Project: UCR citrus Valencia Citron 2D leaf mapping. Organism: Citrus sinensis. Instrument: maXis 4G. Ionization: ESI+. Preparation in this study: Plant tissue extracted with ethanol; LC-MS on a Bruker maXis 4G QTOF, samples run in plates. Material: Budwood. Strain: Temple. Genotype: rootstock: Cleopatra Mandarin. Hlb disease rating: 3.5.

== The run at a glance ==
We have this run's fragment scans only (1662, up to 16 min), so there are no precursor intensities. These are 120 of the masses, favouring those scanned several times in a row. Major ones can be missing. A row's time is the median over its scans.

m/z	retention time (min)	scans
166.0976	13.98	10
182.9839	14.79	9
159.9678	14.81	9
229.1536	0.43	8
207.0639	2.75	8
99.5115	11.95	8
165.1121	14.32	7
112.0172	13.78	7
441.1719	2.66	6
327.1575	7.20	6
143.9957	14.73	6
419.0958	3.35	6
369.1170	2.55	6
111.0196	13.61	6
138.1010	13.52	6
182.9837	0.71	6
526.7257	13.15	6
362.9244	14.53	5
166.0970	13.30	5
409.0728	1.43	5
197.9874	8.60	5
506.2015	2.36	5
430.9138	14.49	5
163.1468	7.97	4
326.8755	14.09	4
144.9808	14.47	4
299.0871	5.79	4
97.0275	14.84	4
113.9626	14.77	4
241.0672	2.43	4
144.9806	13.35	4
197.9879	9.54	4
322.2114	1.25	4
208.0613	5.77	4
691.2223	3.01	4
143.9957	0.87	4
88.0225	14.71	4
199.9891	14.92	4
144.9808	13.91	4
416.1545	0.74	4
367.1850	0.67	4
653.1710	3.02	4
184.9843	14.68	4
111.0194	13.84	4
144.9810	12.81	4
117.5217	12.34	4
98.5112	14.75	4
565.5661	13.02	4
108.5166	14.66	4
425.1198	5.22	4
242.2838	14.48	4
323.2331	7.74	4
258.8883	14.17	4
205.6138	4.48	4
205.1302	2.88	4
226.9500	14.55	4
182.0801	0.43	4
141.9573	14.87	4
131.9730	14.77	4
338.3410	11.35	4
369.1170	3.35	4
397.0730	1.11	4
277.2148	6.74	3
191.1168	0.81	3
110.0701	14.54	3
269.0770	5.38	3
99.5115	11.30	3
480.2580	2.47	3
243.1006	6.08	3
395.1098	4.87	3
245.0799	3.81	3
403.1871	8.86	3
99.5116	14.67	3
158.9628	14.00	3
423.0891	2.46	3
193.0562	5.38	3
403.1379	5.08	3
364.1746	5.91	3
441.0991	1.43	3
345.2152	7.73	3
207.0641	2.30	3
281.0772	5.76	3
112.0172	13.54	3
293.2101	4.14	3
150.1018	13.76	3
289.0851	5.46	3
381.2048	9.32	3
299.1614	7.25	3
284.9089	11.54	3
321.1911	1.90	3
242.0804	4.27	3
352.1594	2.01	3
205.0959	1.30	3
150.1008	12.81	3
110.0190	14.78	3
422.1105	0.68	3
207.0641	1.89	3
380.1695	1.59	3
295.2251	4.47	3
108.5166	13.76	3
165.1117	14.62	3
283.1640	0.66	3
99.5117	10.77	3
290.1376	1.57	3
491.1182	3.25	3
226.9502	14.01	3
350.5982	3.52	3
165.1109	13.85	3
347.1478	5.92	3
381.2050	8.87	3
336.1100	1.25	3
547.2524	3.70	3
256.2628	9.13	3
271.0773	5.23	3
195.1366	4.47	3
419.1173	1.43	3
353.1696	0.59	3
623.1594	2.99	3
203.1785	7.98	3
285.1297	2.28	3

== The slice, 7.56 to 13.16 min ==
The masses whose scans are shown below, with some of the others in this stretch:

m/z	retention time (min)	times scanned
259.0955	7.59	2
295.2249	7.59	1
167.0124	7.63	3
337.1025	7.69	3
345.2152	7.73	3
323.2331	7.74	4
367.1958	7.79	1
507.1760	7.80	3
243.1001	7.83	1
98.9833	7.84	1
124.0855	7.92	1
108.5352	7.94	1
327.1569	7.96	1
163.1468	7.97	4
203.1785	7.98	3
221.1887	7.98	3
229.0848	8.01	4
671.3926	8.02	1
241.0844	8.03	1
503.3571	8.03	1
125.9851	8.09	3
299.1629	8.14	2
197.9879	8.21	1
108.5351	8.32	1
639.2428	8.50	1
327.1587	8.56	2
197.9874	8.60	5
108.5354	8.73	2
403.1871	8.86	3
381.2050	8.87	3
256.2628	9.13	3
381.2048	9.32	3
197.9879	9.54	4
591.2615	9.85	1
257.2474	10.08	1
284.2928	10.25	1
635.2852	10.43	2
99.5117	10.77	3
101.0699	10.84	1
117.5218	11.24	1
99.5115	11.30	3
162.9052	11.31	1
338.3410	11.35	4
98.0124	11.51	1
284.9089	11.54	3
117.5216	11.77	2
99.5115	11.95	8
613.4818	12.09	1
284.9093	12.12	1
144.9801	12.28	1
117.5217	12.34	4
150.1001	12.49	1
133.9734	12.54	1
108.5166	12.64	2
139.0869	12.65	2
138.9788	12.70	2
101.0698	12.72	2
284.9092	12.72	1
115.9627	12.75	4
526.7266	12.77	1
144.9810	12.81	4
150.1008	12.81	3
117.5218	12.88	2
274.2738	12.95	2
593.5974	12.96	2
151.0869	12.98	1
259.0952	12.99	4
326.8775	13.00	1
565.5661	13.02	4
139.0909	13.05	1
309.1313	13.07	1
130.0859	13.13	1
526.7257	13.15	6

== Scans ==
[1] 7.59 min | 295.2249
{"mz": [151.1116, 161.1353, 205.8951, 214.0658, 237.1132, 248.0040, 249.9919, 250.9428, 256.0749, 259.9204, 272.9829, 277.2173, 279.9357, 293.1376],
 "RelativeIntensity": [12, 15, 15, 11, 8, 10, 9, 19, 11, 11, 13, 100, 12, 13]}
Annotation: Composition C18H31O3+; not identified further. Much of the strong signal is not assigned to this ion.

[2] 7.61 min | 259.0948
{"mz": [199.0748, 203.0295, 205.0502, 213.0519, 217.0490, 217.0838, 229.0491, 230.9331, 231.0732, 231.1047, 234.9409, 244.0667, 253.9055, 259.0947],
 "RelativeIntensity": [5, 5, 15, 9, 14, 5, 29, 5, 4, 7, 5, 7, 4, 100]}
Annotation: Composition C15H15O4+; not identified further.

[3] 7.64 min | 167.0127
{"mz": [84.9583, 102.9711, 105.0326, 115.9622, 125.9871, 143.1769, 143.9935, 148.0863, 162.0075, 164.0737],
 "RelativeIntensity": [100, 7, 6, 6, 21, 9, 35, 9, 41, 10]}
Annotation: Likely inorganic or metal-containing ion. Confidence 0.80.

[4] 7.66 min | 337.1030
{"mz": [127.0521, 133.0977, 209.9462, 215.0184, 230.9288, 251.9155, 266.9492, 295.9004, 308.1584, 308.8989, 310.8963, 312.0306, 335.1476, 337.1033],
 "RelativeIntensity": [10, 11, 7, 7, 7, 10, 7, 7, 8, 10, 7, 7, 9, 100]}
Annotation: Ion formula probably C18H18NaO5+. This ion alone may not settle the call.

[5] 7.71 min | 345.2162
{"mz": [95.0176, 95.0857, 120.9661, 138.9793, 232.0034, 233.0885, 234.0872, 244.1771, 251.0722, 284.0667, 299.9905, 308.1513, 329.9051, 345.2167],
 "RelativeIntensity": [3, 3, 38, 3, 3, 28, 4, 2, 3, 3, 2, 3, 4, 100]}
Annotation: Composition C16H35NaO4P+; not identified further.

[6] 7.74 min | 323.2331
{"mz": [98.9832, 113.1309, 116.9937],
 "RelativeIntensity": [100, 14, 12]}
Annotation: Tentatively Bis(2-ethylhexyl) phosphate, CCCCC(CC)COP(=O)(O)OCC(CC)CCCC (C16H35O4P, [M+H]+). Confidence 0.62. Likely class: Organic phosphoric acids and derivatives.
Fragment ions:
- 98.9832 H4O4P+
- 113.1309 C8H17+
Candidates for C16H35O4P [M+H]+, with the chance of each:
- Bis(2-ethylhexyl) phosphate, CCCCC(CC)COP(=O)(O)OCC(CC)CCCC (0.62)
- none of these (0.38)

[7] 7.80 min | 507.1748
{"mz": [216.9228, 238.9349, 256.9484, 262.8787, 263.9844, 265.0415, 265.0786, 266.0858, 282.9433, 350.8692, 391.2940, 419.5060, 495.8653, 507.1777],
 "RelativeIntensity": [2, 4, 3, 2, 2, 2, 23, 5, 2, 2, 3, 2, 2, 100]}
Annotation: Ion formula probably C30H28NaO6+. A better scan would help confirm this.

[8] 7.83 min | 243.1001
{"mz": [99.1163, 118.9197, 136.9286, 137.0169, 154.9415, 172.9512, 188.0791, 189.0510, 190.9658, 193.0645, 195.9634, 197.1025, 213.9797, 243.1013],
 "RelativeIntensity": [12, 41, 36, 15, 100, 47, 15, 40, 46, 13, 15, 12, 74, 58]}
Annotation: Composition C15H15O3+; not identified further. A better scan would help confirm this. Much of the strong signal is not assigned to this ion.

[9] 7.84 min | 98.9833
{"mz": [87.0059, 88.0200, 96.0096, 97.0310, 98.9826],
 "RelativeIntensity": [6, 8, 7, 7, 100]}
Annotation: Ion formula probably H4O4P+. May be an in-source fragment.

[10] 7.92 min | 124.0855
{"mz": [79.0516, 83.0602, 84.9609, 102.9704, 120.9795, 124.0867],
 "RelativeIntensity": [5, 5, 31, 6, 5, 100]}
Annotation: Ion formula probably C6H10N3+. A better scan would help confirm this.

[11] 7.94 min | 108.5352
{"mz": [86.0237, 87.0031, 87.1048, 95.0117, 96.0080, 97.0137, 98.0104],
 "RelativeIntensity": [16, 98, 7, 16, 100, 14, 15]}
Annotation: No confident formula. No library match.

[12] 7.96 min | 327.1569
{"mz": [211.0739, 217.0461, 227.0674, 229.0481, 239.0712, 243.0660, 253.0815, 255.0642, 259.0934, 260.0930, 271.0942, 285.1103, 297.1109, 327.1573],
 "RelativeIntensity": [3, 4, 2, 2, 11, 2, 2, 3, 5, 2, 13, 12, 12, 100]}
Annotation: C20H23O4+; most likely C20H22O4 as [M+H]+. No structure assigned. Confidence 0.96.
Fragment ions:
- 211.0739 C14H11O2+ (loss of C6H12O2)
- 227.0674 C14H11O3+ (loss of C6H12O)
- 229.0481 C13H9O4+ (loss of C7H14)
- 255.0642 C15H11O4+ (loss of C5H12)
- 259.0934 C15H15O4+ (loss of C5H8)
- 271.0942 C16H15O4+ (loss of C4H8)
- 285.1103 C17H17O4+ (loss of C3H6)
- 297.1109 C18H17O4+ (loss of C2H6)
- 327.1573 precursor
Candidates for C20H22O4 [M+H]+, with the chance of each:
- Dentatin, C=CC(C)(C)c1c2c(c(OC)c3ccc(=O)oc13)C=CC(C)(C)O2 (0.17)
- C=CC(C)(C)c1c(OC)c2c(c3ccc(=O)oc13)OC(C)(C)C=C2 (0.17)
- none of these (0.66)

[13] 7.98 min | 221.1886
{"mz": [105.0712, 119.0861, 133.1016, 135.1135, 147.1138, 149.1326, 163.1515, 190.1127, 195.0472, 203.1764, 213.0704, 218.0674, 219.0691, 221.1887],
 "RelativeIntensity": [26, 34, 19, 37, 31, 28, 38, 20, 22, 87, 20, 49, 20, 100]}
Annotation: Composition C15H25O+; not identified further. Much of the strong signal is not assigned to this ion.

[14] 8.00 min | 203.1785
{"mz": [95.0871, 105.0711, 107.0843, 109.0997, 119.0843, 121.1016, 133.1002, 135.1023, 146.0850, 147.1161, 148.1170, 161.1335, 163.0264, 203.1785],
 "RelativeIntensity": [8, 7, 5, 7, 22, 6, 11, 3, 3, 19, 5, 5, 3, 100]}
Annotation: C15H23+; most likely C15H24O as [M+H-H2O]+. No structure assigned. A better scan would help confirm this. Confidence 0.78.
Fragment ions:
- 107.0843 C8H11+ (loss of C7H12)
- 109.0997 C8H13+ (loss of C7H10)
- 119.0843 C9H11+ (loss of C6H12)
- 121.1016 C9H13+ (loss of C6H10)
- 133.1002 C10H13+ (loss of C5H10)
- 147.1161 C11H15+ (loss of C4H8)
- 203.1785 precursor
Candidates for C15H24O [M+H-H2O]+, with the chance of each:
- CC1=C2C=C(C(C)C)CCC2(C)C(O)CC1 (0.15)
- CC(C)C1=CC2=C(CCC2(C)O)C(C)CC1 (0.10)
- none of these (0.75)

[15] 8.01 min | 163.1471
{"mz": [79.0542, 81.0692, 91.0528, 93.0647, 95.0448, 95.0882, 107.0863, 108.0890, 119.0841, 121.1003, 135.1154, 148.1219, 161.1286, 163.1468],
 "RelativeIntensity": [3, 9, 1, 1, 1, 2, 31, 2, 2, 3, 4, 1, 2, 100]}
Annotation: Composition C12H19+; not identified further. A better scan would help confirm this.

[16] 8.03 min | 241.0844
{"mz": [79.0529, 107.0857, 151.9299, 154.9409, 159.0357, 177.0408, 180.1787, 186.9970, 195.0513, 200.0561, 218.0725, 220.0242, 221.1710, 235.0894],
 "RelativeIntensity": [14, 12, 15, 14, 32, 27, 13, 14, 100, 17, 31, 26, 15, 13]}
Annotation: Ion formula probably C15H13O3+. A better scan would help confirm this. Much of the strong signal is not assigned to this ion.

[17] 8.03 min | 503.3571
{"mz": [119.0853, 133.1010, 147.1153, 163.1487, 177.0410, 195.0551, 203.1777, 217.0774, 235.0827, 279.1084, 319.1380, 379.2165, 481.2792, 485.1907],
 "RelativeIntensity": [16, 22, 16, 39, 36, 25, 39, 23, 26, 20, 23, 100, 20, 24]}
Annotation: Low-mass fragments fit 133.1010 C10H13+, 119.0853 C9H11+. No confident formula. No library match.

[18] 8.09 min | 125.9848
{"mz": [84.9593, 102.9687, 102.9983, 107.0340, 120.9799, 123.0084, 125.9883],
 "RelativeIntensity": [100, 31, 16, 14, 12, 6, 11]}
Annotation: Probably not a sample metabolite as such: calcium adduct ion, CaC3H4NO2+. Confidence 0.89.

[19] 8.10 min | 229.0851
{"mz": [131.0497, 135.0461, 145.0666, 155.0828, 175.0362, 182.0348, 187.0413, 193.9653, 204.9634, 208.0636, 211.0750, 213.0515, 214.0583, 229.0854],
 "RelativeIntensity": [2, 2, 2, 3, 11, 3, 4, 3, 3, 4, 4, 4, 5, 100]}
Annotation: Composition C14H13O3+; not identified further.

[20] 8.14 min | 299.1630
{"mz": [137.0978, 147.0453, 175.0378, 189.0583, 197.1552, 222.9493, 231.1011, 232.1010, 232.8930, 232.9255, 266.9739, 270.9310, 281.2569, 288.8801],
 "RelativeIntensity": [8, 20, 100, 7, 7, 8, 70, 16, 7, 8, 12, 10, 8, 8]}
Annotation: Composition C19H23O3+; not identified further. A better scan would help confirm this. Confidence 0.91.
Fragment ions:
- 175.0378 C10H7O3+ (loss of C9H16)
- 231.1011 C14H15O3+ (loss of C5H8)

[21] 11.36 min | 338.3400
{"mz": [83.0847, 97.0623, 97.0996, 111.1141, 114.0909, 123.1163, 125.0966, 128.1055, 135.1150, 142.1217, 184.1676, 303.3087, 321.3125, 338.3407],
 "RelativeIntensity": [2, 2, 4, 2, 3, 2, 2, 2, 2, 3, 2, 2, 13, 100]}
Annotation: C22H44NO+; most likely C22H43NO as [M+H]+. No structure assigned. Confidence 0.92. Likely class: Fatty Acyls.
Fragment ions:
- 83.0847 C6H11+
- 97.0996 C7H13+
- 114.0909 C6H12NO+
- 123.1163 C9H15+
- 125.0966 C8H13O+
- 128.1055 C7H14NO+
- 135.1150 C10H15+
- 142.1217 C8H16NO+ (loss of C14H28)
- 184.1676 C11H22NO+ (loss of C11H22)
- 321.3125 C22H41O+ (loss of NH3)
- 338.3407 precursor

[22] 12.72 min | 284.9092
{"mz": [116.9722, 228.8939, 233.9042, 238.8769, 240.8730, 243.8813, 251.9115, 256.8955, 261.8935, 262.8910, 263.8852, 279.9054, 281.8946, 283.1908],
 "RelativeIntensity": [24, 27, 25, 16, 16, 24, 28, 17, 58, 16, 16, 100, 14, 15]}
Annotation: Likely inorganic or metal-containing ion. A better scan would help confirm this. Confidence 0.76.

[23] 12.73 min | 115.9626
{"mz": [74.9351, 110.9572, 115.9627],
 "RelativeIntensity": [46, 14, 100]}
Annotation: Likely inorganic or metal-containing ion. A better scan would help confirm this. Confidence 0.73.

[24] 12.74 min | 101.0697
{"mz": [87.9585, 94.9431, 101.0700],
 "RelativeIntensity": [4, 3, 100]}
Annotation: Ion formula probably C4H9N2O+. A better scan would help confirm this.

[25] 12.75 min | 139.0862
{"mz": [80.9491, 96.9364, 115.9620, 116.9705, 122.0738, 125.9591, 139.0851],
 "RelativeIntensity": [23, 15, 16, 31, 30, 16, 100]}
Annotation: Ion formula probably C7H11N2O+. A better scan would help confirm this.

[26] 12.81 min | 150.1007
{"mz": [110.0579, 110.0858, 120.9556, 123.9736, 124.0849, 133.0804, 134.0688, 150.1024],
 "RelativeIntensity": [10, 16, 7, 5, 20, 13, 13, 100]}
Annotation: Ion formula probably C8H12N3+. A better scan would help confirm this.

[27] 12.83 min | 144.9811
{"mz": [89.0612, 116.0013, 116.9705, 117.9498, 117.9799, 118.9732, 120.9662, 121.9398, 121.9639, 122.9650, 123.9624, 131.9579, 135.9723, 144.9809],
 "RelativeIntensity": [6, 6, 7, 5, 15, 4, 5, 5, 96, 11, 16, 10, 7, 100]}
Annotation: Likely inorganic or metal-containing ion. Confidence 0.80.

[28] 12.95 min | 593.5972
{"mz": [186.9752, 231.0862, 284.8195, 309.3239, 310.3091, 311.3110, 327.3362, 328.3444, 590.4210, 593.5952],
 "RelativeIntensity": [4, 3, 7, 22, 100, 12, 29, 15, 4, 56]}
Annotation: [M+H]+ of C38H76N2O2; a weak lead is CCCCCCCCCCCCCCCCCC(=O)NCCNC(=O)CCCCCCCCCCCCCCCCC or something close to it. A better scan would help confirm this. Confidence 0.57.
Fragment ions:
- 309.3239 C20H41N2+
- 310.3091 C20H40NO+
- 327.3362 C20H43N2O+
- 593.5952 precursor

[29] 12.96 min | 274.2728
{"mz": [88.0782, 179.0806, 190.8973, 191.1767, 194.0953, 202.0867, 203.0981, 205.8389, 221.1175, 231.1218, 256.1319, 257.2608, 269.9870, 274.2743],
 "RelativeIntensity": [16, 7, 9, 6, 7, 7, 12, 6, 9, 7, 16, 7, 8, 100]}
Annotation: Ion formula probably C16H36NO2+.

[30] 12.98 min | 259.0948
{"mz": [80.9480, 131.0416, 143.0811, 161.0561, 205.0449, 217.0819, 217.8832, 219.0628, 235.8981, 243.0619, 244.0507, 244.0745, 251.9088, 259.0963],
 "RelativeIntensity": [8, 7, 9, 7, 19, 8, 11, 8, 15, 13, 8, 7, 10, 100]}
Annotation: Composition C15H15O4+; not identified further. A better scan would help confirm this.

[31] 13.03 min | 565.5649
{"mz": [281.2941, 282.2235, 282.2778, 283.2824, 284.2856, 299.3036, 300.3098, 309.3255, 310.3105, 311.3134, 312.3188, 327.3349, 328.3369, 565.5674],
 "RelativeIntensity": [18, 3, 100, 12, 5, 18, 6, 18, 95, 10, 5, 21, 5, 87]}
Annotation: [M+H]+ of C36H72N2O2; probably N-[2-(hexadecanoylamino)ethyl]octadecanamide, CCCCCCCCCCCCCCCCCC(=O)NCCNC(=O)CCCCCCCCCCCCCCC or a near isomer. Confidence 0.72.
Fragment ions:
- 281.2941 C18H37N2+
- 282.2778 C18H36NO+
- 299.3036 C18H39N2O+
- 309.3255 C20H41N2+
- 310.3105 C20H40NO+
- 327.3349 C20H43N2O+
- 565.5674 precursor

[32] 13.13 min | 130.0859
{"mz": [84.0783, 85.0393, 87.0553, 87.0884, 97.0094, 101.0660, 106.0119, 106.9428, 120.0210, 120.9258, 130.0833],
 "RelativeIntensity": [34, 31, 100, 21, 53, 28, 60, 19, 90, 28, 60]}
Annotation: Composition C6H12NO2+; not identified further.

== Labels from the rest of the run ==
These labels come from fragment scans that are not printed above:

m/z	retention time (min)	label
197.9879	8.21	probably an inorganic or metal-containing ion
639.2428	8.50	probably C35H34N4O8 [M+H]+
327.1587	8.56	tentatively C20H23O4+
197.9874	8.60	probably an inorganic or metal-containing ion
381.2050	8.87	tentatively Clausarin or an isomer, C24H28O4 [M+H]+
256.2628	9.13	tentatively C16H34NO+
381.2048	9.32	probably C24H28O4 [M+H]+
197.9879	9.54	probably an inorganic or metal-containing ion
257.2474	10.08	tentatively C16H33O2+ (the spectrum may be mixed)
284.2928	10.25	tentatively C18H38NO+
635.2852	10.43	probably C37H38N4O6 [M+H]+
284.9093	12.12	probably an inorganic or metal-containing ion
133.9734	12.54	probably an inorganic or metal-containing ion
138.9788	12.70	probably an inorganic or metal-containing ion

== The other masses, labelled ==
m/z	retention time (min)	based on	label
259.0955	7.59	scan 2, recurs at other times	probably C15H15O4+ (perhaps background, or a peak's tail)
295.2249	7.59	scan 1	probably C18H31O3+ (the spectrum may be mixed)
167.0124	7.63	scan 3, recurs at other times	probably an inorganic or metal-containing ion (perhaps background, or a peak's tail)
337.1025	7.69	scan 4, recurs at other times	tentatively C18H18NaO5+ (perhaps background, or a peak's tail)
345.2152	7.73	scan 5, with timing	probably [M+Na]+ of the molecule that gives 323.2331 (tentatively Bis(2-ethylhexyl) phosphate), usually a lab contaminant
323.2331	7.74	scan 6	tentatively Bis(2-ethylhexyl) phosphate, C16H35O4P [M+H]+, usually a lab contaminant
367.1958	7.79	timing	probably [M+2Na-H]+ of the molecule that gives 323.2331 (tentatively Bis(2-ethylhexyl) phosphate), usually a lab contaminant
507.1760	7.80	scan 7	tentatively C30H28NaO6+
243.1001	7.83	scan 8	probably C15H15O3+ (the spectrum may be mixed)
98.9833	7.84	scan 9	tentatively H4O4P+
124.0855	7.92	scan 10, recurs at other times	tentatively C6H10N3+ (perhaps background, or a peak's tail)
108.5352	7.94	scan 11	unassigned
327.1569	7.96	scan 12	probably C20H22O4 [M+H]+
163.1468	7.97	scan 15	probably C12H19+
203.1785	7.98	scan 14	probably C15H24O [M+H-H2O]+
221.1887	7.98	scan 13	probably C15H25O+ (the spectrum may be mixed)
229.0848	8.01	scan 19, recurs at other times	probably C14H13O3+ (perhaps background, or a peak's tail)
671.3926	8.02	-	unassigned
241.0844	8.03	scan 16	tentatively C15H13O3+ (the spectrum may be mixed)
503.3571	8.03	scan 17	unassigned
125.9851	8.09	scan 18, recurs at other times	probably a calcium adduct ion (perhaps background, or a peak's tail)
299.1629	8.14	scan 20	probably C19H23O3+
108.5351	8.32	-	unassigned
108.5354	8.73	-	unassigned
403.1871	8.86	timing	probably [M+Na]+ of the molecule that gives 381.2050 (tentatively Clausarin or an isomer)
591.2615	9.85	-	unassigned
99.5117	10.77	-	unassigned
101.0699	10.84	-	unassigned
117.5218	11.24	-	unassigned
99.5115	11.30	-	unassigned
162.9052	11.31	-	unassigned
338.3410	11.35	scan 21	probably C22H43NO [M+H]+
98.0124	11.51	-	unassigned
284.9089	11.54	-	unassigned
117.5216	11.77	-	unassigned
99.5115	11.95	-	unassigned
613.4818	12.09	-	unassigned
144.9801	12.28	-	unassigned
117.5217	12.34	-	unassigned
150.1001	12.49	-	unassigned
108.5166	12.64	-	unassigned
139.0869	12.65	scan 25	tentatively C7H11N2O+
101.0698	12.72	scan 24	tentatively C4H9N2O+
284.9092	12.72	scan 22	probably an inorganic or metal-containing ion
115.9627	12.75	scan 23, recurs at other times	probably an inorganic or metal-containing ion (perhaps background, or a peak's tail)
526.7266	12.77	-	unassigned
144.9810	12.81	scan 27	probably an inorganic or metal-containing ion
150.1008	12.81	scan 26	tentatively C8H12N3+
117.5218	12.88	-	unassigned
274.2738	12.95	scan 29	tentatively C16H36NO2+
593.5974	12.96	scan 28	tentatively CCCCCCCCCCCCCCCCCC(=O)NCCNC(=O)CCCCCCCCCCCCCCCCC or an isomer, C38H76N2O2 [M+H]+, usually a lab contaminant
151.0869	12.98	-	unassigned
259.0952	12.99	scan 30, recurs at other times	probably C15H15O4+ (perhaps background, or a peak's tail)
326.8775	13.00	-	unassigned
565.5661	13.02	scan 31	likely N-[2-(hexadecanoylamino)ethyl]octadecanamide or an isomer, C36H72N2O2 [M+H]+, usually a lab contaminant
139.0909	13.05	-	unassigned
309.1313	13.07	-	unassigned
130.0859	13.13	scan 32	probably C6H12NO2+
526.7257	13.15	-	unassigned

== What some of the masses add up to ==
- At 7.74 min, 3 masses probably come from one molecule, tentatively Bis(2-ethylhexyl) phosphate (C16H35O4P), usually a lab contaminant: 323.2331 [M+H]+, 345.2152 [M+Na]+ and 367.1958 [M+2Na-H]+.
- At 8.87 min, 2 masses probably come from one molecule, tentatively Clausarin or an isomer (C24H28O4): 381.2050 [M+H]+ and 403.1871 [M+Na]+.